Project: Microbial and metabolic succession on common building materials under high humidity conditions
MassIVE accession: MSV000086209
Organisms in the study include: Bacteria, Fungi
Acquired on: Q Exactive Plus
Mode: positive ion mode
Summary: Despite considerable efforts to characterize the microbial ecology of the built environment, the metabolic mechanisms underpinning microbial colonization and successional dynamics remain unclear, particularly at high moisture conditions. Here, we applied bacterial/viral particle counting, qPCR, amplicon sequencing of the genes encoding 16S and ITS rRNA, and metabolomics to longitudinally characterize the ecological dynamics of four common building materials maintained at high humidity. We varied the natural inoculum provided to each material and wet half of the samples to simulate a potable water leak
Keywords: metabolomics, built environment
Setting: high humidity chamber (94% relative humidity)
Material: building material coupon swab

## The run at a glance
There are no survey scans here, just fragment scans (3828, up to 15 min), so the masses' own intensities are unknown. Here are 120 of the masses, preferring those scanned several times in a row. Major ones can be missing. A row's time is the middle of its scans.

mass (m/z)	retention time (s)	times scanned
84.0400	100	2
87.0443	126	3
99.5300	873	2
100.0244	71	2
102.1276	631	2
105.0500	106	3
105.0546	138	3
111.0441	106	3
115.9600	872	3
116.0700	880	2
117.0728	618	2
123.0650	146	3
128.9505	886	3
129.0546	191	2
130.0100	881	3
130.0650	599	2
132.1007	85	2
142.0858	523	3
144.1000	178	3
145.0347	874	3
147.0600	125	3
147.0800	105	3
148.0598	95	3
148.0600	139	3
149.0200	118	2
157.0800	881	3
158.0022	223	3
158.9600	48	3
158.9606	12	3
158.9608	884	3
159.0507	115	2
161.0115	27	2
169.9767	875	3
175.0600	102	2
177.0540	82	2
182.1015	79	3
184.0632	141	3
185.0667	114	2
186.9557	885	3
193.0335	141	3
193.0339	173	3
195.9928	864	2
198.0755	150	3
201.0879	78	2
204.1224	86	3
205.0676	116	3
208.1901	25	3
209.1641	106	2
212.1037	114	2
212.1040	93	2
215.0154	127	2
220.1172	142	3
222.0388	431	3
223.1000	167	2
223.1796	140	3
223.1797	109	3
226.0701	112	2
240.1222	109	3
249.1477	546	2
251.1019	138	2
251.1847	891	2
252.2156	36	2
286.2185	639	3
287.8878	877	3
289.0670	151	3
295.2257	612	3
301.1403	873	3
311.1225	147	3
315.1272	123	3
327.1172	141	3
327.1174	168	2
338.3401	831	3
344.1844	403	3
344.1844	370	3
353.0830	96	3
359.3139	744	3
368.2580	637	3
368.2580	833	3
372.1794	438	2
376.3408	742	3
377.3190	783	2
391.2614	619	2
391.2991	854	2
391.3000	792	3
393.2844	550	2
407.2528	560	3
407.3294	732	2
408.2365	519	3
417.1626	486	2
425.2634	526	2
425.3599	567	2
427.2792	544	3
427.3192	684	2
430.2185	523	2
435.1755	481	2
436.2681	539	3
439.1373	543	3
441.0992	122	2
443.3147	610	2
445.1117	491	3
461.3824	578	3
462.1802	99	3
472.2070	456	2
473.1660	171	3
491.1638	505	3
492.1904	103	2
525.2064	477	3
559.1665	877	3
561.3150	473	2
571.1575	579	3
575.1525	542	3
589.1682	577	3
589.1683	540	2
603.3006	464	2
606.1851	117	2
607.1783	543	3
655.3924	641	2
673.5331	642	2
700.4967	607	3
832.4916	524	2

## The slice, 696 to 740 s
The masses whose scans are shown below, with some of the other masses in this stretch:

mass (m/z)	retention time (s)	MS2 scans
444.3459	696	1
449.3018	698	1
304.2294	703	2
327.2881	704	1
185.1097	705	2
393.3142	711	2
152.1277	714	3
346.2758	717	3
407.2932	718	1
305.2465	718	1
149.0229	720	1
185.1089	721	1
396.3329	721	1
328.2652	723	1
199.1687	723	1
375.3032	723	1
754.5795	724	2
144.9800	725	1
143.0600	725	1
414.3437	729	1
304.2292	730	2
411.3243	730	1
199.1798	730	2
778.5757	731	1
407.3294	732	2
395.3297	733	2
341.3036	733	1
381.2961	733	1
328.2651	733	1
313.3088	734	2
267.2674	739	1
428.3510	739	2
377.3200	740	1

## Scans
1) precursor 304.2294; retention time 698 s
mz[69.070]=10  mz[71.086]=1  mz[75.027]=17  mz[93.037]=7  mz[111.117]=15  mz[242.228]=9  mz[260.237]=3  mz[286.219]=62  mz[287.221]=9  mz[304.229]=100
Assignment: Formula candidates: C16H34NO2S+, score 0.47. Losses from the precursor: H2O to 286.219. By mass alone: 111.117 C8H15+, 69.070 C5H9+.

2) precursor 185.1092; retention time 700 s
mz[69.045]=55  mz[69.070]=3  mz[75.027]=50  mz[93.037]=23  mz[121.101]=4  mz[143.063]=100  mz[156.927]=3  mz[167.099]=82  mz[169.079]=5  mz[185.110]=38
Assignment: Losses from the precursor: H2O to 167.099, C3H6 to 143.063. By mass alone: 69.045 C3H5N2+.

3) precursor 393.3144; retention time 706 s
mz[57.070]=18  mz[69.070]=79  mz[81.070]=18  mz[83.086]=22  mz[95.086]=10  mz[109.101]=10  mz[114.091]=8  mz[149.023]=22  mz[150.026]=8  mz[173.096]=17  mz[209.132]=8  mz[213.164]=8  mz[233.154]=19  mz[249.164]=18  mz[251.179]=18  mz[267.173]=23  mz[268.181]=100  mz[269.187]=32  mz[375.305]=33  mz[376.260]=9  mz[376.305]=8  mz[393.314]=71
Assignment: Composition C28H41O+; not identified further. A better scan would help confirm this.
Annotated peaks:
57.070 C4H9+
69.070 C5H9+
81.070 C6H9+
83.086 C6H11+
95.086 C7H11+
109.101 C8H13+
173.096 C12H13O+
209.132 C16H17+
213.164 C16H21+
249.164 C19H21+
251.179 C19H23+
267.173 C19H23O+
268.181 C19H24O+•
375.305 C28H39+ (H2O lost)
393.314 precursor

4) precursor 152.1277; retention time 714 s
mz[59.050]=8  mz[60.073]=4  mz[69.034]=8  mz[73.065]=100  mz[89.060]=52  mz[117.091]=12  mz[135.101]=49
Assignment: Likely 2-(2-Ethoxyethoxy)ethanol, CCOCCOCCO (C6H14O3, [M+NH4]+). Likely class: Organooxygen compounds.
Annotated peaks:
59.050 C3H7O+
69.034 C4H5O+
73.065 C4H9O+
89.060 C4H9O2+
117.091 C6H13O2+ (H2O + NH3 lost)
135.101 C6H15O3+ (NH3 lost)
Possible structures for C6H14O3 [M+NH4]+ (probability):
0.81 2-(2-Ethoxyethoxy)ethanol, CCOCCOCCO
0.19 none of these

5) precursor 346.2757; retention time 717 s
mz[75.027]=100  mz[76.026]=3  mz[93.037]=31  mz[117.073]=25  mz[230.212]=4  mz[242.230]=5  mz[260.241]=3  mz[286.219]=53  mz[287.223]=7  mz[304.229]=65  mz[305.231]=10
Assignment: Formula candidates: C19H40NO2S+, score 0.18. Losses from the precursor: C3H6 to 304.229.

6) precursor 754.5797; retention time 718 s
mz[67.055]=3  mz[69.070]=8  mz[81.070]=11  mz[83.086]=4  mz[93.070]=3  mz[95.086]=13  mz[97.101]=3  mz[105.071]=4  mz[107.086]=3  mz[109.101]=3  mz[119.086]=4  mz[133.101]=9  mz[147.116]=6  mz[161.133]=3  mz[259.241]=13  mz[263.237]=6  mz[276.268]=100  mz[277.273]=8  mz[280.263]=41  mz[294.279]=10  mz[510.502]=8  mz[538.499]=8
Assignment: Ion C43H80NO9+, likely [M+H]+ of C43H79NO9; structure open.
Annotated peaks:
69.070 C5H9+
81.070 C6H9+
95.086 C7H11+
133.101 C10H13+
147.116 C11H15+
259.241 C19H31+
263.237 C18H31O+
276.268 C19H34N+
280.263 C18H34NO+
294.279 C19H36NO+
510.502 C36H64N+

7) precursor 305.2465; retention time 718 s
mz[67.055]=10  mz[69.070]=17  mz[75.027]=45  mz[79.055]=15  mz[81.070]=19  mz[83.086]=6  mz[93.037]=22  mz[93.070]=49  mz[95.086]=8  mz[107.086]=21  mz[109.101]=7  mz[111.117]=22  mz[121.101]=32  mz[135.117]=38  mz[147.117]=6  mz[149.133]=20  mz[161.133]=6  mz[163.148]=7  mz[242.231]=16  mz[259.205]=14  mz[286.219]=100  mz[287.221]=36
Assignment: Best ion formula, uncertain: C20H33O2+.
Annotated peaks:
67.055 C5H7+
69.070 C5H9+
79.055 C6H7+
81.070 C6H9+
83.086 C6H11+
93.070 C7H9+
95.086 C7H11+
107.086 C8H11+
109.101 C8H13+
111.117 C8H15+
121.101 C9H13+
135.117 C10H15+
147.117 C11H15+
149.133 C11H17+
161.133 C12H17+
163.148 C12H19+
259.205 C18H27O+ (C2H6O lost)

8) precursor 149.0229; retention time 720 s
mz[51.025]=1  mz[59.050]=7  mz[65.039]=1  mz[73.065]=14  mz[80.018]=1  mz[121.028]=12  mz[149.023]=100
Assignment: Composition C8H5O3+; not identified further. A better scan would help confirm this.

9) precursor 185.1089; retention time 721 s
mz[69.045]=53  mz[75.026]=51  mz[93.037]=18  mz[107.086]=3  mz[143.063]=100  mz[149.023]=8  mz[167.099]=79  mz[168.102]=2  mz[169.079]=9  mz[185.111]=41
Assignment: Losses from the precursor: H2O to 167.099, C3H6 to 143.063.

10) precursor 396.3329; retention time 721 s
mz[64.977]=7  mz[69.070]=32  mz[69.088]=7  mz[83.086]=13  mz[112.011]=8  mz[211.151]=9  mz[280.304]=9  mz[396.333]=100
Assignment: Best ion formula, uncertain: C28H43O+. The selected precursor is its M+1 isotope peak.

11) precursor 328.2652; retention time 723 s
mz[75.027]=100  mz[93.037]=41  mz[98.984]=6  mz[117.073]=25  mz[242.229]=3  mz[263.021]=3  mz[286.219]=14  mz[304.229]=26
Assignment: Formula candidates: C19H38NOS+, score 0.43. Losses from the precursor: C3H6 to 286.219.

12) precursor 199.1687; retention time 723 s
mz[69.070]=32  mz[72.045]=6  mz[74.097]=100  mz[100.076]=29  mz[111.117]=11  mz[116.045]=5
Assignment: Composition C12H23O2+; not identified further. A better scan would help confirm this. Some main peaks are unassigned, so the spectrum may be mixed.

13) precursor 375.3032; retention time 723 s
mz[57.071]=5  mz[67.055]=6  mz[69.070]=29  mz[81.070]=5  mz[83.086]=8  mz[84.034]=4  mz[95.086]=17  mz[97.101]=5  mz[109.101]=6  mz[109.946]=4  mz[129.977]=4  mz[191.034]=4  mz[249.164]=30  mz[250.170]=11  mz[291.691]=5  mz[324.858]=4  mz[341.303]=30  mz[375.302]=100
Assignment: Composition C28H39+; not identified further.
Annotated peaks:
57.071 C4H9+
67.055 C5H7+
69.070 C5H9+
81.070 C6H9+
83.086 C6H11+
95.086 C7H11+
97.101 C7H13+
109.101 C8H13+
249.164 C19H21+
375.302 precursor

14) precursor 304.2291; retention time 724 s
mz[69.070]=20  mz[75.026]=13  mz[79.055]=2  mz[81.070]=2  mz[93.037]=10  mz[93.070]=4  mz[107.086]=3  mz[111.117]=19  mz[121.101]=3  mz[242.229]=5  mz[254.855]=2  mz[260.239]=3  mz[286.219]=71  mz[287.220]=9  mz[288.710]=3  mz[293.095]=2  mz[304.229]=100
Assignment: Formula candidates: C16H34NO2S+, score 0.58. The first would be C16H33NO2S as [M+H]+. Assuming C16H34NO2S+: fragment formulas: 286.219 C16H32NOS+, 121.101 C9H13+, 111.117 C8H15+, 93.070 C7H9+, 93.037 C3H9OS+, 75.026 C3H7S+, 69.070 C5H9+. Losses from the precursor: H2O to 286.219.

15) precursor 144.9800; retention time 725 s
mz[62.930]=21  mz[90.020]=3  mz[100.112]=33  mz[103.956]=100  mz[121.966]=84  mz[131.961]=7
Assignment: Likely inorganic or metal-containing ion.

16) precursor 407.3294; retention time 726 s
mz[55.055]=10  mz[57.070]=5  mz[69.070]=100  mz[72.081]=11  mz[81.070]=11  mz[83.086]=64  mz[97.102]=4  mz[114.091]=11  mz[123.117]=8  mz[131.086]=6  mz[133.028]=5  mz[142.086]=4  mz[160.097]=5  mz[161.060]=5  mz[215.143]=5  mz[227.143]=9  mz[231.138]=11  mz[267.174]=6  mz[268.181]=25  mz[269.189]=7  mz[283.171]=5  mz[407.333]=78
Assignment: Best ion formula, uncertain: C29H43O+.
Annotated peaks:
55.055 C4H7+
57.070 C4H9+
69.070 C5H9+
81.070 C6H9+
83.086 C6H11+
97.102 C7H13+
123.117 C9H15+
131.086 C10H11+
215.143 C15H19O+
227.143 C16H19O+
267.174 C19H23O+
268.181 C19H24O+•
269.189 C19H25O+
407.333 precursor

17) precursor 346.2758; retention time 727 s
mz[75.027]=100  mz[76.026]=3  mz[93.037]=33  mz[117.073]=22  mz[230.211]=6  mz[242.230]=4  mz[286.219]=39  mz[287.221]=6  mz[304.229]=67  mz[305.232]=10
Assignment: Formula candidates: C19H40NO2S+, score 0.23. Losses from the precursor: C3H6 to 304.229.

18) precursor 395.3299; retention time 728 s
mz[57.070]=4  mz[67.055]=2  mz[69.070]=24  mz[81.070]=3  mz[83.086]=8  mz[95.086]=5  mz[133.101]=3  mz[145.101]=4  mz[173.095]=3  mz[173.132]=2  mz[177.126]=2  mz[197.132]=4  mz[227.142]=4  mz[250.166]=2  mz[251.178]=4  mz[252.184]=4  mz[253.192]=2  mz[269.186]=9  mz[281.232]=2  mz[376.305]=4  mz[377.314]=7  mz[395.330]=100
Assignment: Best ion formula, uncertain: C28H43O+.
Annotated peaks:
57.070 C4H9+
67.055 C5H7+
69.070 C5H9+
81.070 C6H9+
83.086 C6H11+
95.086 C7H11+
133.101 C10H13+
145.101 C11H13+
173.095 C12H13O+
173.132 C13H17+
177.126 C12H17O+
197.132 C15H17+
227.142 C16H19O+
395.330 precursor

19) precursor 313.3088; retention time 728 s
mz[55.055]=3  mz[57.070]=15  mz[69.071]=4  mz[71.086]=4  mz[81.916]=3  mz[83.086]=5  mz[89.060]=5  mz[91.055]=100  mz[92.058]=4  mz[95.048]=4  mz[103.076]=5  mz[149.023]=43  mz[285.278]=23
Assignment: Ion C20H41O2+, likely [M+H]+ of C20H40O2; structure open.

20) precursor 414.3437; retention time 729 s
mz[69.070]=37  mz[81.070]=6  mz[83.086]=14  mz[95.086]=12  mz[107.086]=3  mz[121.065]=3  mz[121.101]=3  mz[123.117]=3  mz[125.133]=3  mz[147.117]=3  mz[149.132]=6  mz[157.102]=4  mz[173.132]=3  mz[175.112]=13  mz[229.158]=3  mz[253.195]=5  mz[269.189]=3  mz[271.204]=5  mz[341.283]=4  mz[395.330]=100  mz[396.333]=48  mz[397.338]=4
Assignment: By mass alone: 149.132 C11H17+, 95.086 C7H11+, 83.086 C6H11+, 81.070 C6H9+, 69.070 C5H9+.

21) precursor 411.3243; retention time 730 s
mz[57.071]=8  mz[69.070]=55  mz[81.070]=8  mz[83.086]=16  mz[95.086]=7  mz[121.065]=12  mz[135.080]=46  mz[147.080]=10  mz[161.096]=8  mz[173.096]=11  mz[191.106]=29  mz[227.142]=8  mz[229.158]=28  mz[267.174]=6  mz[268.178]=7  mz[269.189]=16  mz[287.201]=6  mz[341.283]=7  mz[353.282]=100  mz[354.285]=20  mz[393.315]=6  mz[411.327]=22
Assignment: Ion C28H43O2+, likely [M+H]+ of C28H42O2; structure open.
Annotated peaks:
57.071 C4H9+
69.070 C5H9+
81.070 C6H9+
83.086 C6H11+
95.086 C7H11+
121.065 C8H9O+
135.080 C9H11O+
147.080 C10H11O+
161.096 C11H13O+
173.096 C12H13O+
191.106 C12H15O2+
227.142 C16H19O+
229.158 C16H21O+
267.174 C19H23O+
269.189 C19H25O+
287.201 C19H27O2+
341.283 C24H37O+ (C4H6O lost)
353.282 C25H37O+ (C3H6O lost)
393.315 C28H41O+ (H2O lost)
411.327 precursor
Possible structures for C28H42O2 [M+H]+ (probability):
0.10 CC(C)C(C)C=CC(C)C1CCC2C3=C(CCC21C)C1(C)CCC(O)CC1=CC3=O
0.90 none of these

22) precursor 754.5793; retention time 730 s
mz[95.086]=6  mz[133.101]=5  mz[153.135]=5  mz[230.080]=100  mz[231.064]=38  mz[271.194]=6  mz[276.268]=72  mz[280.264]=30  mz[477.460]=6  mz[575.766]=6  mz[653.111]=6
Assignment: Best ion formula, uncertain: C43H80NO9+.
Annotated peaks:
95.086 C7H11+
133.101 C10H13+
230.080 C13H12NO3+
231.064 C13H11O4+
276.268 C19H34N+
280.264 C18H34NO+

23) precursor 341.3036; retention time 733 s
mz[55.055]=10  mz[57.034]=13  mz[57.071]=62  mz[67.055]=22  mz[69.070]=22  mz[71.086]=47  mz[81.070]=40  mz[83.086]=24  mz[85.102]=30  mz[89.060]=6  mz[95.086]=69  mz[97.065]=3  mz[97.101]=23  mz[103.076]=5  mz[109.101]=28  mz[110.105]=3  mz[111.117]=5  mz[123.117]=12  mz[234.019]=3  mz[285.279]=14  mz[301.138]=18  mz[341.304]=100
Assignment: Composition C21H41O3+; not identified further. Likely class: Glycerolipids.
Annotated peaks:
55.055 C4H7+
57.034 C3H5O+
57.071 C4H9+
67.055 C5H7+
69.070 C5H9+
71.086 C5H11+
81.070 C6H9+
83.086 C6H11+
85.102 C6H13+
95.086 C7H11+
97.065 C6H9O+
97.101 C7H13+
103.076 C5H11O2+
109.101 C8H13+
111.117 C8H15+
123.117 C9H15+
285.279 C18H37O2+ (C3H4O lost)
341.304 precursor

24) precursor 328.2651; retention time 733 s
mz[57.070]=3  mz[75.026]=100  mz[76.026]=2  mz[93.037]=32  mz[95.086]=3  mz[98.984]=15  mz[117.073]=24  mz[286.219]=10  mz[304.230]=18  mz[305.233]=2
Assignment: Formula candidates: C19H38NOS+, score 0.44.

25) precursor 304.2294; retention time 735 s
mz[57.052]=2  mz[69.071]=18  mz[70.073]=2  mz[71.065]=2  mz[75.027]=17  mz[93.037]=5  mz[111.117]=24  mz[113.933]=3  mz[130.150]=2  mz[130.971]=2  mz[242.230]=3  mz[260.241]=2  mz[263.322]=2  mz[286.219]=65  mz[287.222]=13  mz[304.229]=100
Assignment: Formula candidates: C16H34NO2S+, score 0.53. The first would be C16H33NO2S as [M+H]+. Assuming C16H34NO2S+: fragment formulas: 286.219 C16H32NOS+, 111.117 C8H15+, 93.037 C3H9OS+, 75.027 C3H7S+, 69.071 C5H9+. Losses from the precursor: H2O to 286.219.

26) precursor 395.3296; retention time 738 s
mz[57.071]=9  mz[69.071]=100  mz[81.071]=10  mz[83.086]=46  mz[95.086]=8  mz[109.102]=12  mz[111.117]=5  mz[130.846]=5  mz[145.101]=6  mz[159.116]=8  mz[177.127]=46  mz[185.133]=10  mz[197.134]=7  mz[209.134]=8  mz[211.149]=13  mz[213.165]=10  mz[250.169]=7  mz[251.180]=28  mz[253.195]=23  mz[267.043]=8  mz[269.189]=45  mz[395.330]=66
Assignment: Composition C28H43O+; not identified further. Likely class: Steroids and steroid derivatives.
Annotated peaks:
57.071 C4H9+
69.071 C5H9+
81.071 C6H9+
83.086 C6H11+
95.086 C7H11+
109.102 C8H13+
111.117 C8H15+
145.101 C11H13+
159.116 C12H15+
177.127 C12H17O+
185.133 C14H17+
211.149 C16H19+
251.180 C19H23+
253.195 C19H25+
269.189 C19H25O+
395.330 precursor

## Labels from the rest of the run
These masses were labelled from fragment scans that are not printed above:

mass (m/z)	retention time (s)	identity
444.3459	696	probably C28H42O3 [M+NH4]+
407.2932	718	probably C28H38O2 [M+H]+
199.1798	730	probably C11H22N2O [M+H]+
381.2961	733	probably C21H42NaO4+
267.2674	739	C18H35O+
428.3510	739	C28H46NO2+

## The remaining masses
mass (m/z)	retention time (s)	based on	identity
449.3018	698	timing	probably [M+Na]+ of the molecule that gives 444.3459 (C28H42O3)
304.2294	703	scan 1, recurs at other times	no label (perhaps background, or a peak's tail)
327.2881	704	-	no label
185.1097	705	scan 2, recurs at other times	no label (perhaps background, or a peak's tail)
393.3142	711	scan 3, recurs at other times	probably C28H41O+ (perhaps background, or a peak's tail)
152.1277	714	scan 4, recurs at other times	likely 2-(2-Ethoxyethoxy)ethanol, C6H14O3 [M+NH4]+, usually a lab contaminant (perhaps background, or a peak's tail)
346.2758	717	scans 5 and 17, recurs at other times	no label (perhaps background, or a peak's tail)
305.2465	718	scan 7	tentatively C20H33O2+
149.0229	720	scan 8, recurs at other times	probably C8H5O3+ (perhaps background, or a peak's tail)
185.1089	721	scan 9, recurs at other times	no label (perhaps background, or a peak's tail)
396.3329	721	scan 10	perhaps an isotope peak of C28H43O+
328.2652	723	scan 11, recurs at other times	no label (perhaps background, or a peak's tail)
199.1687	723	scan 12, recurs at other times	probably C12H23O2+ (the spectrum may be mixed) (perhaps background, or a peak's tail)
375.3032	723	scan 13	C28H39+
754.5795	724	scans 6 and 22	probably C43H79NO9 [M+H]+
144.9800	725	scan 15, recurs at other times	probably an inorganic or metal-containing ion (perhaps background, or a peak's tail)
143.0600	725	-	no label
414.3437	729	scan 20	no label
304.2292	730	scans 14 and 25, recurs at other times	no label (perhaps background, or a peak's tail)
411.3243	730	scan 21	probably C28H42O2 [M+H]+
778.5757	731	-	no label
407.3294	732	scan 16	tentatively C29H43O+
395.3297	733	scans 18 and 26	tentatively C28H43O+
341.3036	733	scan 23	C21H41O3+
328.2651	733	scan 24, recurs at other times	no label (perhaps background, or a peak's tail)
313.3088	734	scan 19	probably C20H40O2 [M+H]+
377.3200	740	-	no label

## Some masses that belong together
- At 696 s, 2 masses probably come from one molecule, C28H42O3: 444.3459 [M+NH4]+ and 449.3018 [M+Na]+.